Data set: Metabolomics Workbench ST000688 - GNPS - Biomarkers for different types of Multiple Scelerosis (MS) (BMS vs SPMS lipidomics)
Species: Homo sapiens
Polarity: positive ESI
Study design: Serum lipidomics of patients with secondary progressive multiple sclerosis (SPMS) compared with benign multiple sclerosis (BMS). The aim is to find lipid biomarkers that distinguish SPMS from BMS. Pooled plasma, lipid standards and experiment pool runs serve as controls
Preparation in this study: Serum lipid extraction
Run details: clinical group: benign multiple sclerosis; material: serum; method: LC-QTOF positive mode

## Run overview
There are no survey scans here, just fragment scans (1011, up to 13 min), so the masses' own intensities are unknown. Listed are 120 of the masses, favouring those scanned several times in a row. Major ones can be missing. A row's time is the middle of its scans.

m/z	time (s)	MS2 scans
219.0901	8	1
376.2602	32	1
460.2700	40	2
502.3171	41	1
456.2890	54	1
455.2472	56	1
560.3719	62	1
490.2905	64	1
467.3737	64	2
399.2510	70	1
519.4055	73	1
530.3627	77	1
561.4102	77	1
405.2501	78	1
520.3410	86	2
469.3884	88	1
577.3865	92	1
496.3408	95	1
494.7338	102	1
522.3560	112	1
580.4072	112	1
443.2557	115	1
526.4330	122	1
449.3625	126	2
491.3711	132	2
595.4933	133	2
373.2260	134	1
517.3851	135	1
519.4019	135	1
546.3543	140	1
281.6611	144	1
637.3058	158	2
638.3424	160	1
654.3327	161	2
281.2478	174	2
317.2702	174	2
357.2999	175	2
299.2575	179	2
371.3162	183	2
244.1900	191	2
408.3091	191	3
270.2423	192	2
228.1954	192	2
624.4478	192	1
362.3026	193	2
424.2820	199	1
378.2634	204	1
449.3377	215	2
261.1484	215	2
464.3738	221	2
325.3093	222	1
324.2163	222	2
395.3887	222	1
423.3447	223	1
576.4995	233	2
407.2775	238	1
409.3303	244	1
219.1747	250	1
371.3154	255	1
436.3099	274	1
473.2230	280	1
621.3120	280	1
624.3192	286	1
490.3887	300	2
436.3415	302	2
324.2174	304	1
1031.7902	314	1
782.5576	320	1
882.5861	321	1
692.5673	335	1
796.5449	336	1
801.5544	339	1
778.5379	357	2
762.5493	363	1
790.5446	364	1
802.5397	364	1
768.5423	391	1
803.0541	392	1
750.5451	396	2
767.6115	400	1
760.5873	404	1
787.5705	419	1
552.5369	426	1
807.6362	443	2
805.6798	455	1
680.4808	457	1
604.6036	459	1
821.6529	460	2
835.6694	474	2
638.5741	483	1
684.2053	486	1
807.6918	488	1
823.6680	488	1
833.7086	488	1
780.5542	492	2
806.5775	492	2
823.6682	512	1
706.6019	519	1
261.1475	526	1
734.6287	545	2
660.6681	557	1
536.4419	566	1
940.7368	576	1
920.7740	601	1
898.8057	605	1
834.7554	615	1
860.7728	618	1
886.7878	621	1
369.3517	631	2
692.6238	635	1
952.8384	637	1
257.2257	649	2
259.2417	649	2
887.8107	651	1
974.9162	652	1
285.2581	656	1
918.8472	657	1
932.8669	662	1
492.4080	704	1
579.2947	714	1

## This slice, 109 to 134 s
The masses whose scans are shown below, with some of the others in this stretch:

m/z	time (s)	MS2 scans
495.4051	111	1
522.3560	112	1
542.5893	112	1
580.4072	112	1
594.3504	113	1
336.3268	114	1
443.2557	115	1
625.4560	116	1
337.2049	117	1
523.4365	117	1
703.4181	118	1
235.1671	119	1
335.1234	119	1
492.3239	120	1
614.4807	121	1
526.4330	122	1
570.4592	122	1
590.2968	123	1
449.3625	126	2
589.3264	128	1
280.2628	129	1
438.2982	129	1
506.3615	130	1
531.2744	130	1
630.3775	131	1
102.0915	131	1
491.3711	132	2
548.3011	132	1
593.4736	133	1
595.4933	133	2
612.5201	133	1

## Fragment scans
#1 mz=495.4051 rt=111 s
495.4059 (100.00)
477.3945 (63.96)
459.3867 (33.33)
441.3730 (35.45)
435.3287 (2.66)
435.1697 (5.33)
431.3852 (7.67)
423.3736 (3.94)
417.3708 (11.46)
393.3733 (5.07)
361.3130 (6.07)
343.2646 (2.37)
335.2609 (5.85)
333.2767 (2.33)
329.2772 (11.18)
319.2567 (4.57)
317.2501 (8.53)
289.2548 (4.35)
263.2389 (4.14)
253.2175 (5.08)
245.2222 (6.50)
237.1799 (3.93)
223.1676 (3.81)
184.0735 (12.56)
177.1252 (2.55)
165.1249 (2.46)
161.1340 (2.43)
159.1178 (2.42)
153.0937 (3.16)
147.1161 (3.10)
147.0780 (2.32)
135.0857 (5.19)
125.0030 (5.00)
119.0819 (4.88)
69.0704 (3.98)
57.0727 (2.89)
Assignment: Neutral losses: 3 H2O to 441.3730, CH2O2 + H2O to 431.3852. Low-mass fragments fit 69.0704 C5H9+. Formula: undetermined. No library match.

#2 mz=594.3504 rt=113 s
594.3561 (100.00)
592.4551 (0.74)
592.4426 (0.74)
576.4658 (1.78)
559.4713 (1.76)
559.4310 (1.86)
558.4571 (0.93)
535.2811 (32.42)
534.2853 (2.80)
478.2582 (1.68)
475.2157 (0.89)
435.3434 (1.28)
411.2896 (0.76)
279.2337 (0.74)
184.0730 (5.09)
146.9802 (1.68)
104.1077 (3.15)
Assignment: Likely the lipid LPC 22:4 (C30H54NO7P, [M+Na]+). (p = 0.88).
Peaks: 104.1077 = C5H14NO+ | 146.9802 = C2H5NaO4P+ | 535.2811 = C27H45NaO7P+ | 594.3561 = C30H54NNaO7P+ precursor

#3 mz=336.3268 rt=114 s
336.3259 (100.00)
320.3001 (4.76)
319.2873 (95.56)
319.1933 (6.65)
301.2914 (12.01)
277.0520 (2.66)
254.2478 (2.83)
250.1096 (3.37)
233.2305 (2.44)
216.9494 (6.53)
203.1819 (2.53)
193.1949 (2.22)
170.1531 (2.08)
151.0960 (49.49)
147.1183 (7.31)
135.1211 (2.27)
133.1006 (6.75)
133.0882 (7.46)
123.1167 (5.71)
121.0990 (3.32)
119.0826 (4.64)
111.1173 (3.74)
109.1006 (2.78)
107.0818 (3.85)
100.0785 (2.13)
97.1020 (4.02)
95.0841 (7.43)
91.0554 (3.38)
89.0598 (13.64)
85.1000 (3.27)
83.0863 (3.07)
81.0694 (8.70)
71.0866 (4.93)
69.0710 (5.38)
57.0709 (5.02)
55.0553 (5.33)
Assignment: Tentative composition C22H42NO+.

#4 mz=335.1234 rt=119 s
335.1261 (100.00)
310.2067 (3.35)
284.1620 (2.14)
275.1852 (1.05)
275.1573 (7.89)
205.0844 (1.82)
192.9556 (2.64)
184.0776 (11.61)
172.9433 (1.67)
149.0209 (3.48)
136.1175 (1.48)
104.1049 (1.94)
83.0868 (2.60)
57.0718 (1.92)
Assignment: Tentative composition C19H20NaO4+. This ion alone may not settle the call.

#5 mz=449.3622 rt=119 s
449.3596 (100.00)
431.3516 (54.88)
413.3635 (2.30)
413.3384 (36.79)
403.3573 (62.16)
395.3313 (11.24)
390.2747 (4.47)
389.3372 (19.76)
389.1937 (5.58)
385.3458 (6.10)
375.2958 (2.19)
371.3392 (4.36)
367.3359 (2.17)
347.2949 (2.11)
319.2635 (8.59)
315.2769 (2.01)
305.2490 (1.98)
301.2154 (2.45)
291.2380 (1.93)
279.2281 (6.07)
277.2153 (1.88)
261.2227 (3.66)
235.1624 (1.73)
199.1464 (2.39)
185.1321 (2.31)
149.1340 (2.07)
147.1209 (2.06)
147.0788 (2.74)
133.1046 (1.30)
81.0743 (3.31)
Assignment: Composition C28H49O4+; not identified further. A better scan would help confirm this. (p = 0.97).
Peaks: 147.0788 = C10H11O+ | 319.2635 = C21H35O2+ | 385.3458 = C27H45O+ | 395.3313 = C28H43O+ | 403.3573 = C27H47O2+ | 413.3384 = C28H45O2+ | 431.3516 = C28H47O3+ | 449.3596 = C28H49O4+ precursor

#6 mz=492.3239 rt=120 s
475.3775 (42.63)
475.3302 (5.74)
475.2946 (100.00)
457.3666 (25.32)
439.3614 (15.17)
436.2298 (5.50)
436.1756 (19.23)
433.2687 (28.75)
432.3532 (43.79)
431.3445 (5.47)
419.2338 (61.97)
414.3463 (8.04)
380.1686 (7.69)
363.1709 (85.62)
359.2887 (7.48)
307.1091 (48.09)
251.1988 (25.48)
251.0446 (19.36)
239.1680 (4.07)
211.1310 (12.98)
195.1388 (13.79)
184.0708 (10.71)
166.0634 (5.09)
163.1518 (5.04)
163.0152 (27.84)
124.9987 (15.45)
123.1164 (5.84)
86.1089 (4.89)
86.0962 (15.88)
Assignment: Tentative composition C30H42N3O3+. (p = 0.80).
Peaks: 86.0962 = C5H12N+ | 123.1164 = C9H15+ | 124.9987 = C4HN2O3+ | 166.0634 = C12H8N+ | 184.0708 = C7H10N3O3+ | 251.1988 = C16H27O2+ | 363.1709 = C22H23N2O3+ | 419.2338 = C26H31N2O3+ | 433.2687 = C27H35N3O2+• | 475.2946 = C30H39N2O3+

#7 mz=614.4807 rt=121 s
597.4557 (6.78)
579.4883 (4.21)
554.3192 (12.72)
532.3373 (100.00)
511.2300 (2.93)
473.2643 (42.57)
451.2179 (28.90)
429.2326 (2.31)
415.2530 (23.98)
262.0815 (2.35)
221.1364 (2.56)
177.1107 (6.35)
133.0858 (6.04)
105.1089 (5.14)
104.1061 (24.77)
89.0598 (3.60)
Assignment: Composition C31H68NO10+; not identified further.

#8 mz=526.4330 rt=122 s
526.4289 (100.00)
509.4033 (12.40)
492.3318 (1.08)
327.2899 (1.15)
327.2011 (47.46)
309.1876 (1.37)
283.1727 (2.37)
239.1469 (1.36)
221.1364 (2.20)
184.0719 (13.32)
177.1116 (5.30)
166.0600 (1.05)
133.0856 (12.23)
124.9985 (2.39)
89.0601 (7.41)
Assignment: Ion C27H60NO8+, likely [M+NH4]+ of C27H56O8; structure open. (p = 0.90). Likely class: Organooxygen compounds.
Peaks: 283.1727 = C12H27O7+ | 327.2011 = C14H31O8+ | 509.4033 = C27H57O8+ | 526.4289 = C27H60NO8+ precursor

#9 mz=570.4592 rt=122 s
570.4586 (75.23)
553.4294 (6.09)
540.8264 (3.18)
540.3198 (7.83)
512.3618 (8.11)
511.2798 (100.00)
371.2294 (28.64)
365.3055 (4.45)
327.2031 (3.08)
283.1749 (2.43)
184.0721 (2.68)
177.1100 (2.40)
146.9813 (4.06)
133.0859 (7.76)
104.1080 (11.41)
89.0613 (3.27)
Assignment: Composition C29H64NO9+; not identified further. A better scan would help confirm this.

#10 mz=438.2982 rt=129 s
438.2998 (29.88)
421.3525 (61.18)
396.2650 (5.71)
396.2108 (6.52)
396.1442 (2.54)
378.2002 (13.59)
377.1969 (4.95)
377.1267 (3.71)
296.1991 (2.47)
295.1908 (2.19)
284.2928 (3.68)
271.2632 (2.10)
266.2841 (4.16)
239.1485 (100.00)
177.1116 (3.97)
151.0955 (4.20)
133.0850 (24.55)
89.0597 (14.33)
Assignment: Tentative composition C21H45NO6P+.

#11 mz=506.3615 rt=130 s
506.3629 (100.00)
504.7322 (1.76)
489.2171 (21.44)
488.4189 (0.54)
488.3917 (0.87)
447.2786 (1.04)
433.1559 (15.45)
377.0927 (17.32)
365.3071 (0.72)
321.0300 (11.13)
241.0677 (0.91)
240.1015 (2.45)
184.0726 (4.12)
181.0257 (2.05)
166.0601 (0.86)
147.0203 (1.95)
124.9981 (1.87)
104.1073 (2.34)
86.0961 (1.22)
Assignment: Tentative composition C26H53NO6P+.

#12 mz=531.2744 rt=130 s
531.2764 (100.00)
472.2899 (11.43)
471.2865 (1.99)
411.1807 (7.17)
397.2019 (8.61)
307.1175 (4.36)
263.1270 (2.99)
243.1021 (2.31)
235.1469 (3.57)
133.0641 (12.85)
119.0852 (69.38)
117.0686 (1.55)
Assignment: Tentative composition C33H39O6+. This ion alone may not settle the call. (p = 0.66).
Peaks: 119.0852 = C9H11+ | 133.0641 = C9H9O+ | 235.1469 = C18H19+ | 263.1270 = C15H19O4+ | 307.1175 = C16H19O6+ | 397.2019 = C24H29O5+ | 411.1807 = C24H27O6+ | 531.2764 = C33H39O6+ precursor

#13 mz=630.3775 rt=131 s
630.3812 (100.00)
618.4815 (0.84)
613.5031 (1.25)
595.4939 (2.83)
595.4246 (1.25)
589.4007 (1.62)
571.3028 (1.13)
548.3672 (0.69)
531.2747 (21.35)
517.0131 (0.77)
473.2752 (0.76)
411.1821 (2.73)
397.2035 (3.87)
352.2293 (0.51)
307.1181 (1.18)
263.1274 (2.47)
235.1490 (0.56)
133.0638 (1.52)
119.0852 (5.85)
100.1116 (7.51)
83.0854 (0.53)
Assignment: Low-mass fragments fit 119.0852 C9H11+, 100.1116 C6H14N+. Formula: undetermined. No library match.

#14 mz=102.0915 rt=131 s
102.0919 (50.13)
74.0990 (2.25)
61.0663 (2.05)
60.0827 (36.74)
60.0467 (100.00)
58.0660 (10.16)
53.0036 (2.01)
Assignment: Tentative composition C5H12NO+.

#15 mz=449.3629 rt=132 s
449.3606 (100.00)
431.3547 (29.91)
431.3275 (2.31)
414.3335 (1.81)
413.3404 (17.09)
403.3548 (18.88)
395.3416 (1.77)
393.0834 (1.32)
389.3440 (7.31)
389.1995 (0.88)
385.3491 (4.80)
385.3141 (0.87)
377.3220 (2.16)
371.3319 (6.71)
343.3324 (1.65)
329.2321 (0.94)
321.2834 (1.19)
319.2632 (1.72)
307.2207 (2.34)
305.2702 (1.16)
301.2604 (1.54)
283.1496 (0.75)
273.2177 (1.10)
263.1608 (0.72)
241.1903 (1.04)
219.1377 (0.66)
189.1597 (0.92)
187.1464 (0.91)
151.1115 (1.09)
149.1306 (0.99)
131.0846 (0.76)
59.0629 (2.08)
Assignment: Tentative composition C28H49O4+. This ion alone may not settle the call. (p = 0.84).
Peaks: 319.2632 = C21H35O2+ | 343.3324 = C25H43+ | 371.3319 = C26H43O+ | 403.3548 = C27H47O2+ | 413.3404 = C28H45O2+ | 449.3606 = C28H49O4+ precursor

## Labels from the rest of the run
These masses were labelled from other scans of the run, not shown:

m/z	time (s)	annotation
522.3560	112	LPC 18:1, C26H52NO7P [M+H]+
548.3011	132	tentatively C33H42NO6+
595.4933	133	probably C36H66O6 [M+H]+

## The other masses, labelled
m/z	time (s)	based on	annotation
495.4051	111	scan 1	not assigned
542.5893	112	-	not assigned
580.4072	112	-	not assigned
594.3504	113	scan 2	likely LPC 22:4, C30H54NO7P [M+Na]+
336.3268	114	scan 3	tentatively C22H42NO+
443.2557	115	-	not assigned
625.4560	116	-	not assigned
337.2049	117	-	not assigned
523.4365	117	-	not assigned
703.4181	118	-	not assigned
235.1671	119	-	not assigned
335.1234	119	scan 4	tentatively C19H20NaO4+
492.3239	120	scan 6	tentatively C30H42N3O3+
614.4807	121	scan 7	probably C31H68NO10+
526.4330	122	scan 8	probably C27H56O8 [M+NH4]+
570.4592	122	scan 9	probably C29H64NO9+
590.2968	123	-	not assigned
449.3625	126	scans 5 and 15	probably C28H49O4+
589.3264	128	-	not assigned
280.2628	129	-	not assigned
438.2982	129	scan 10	tentatively C21H45NO6P+
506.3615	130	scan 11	tentatively C26H53NO6P+
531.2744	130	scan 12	tentatively C33H39O6+
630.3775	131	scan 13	not assigned
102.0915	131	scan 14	tentatively C5H12NO+
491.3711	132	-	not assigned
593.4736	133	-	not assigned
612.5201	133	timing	probably [M+NH4]+ of the molecule that gives 595.4933 (C36H66O6)

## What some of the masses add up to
- At 133 s, 2 masses probably come from one molecule, C36H66O6: 595.4933 [M+H]+ and 612.5201 [M+NH4]+.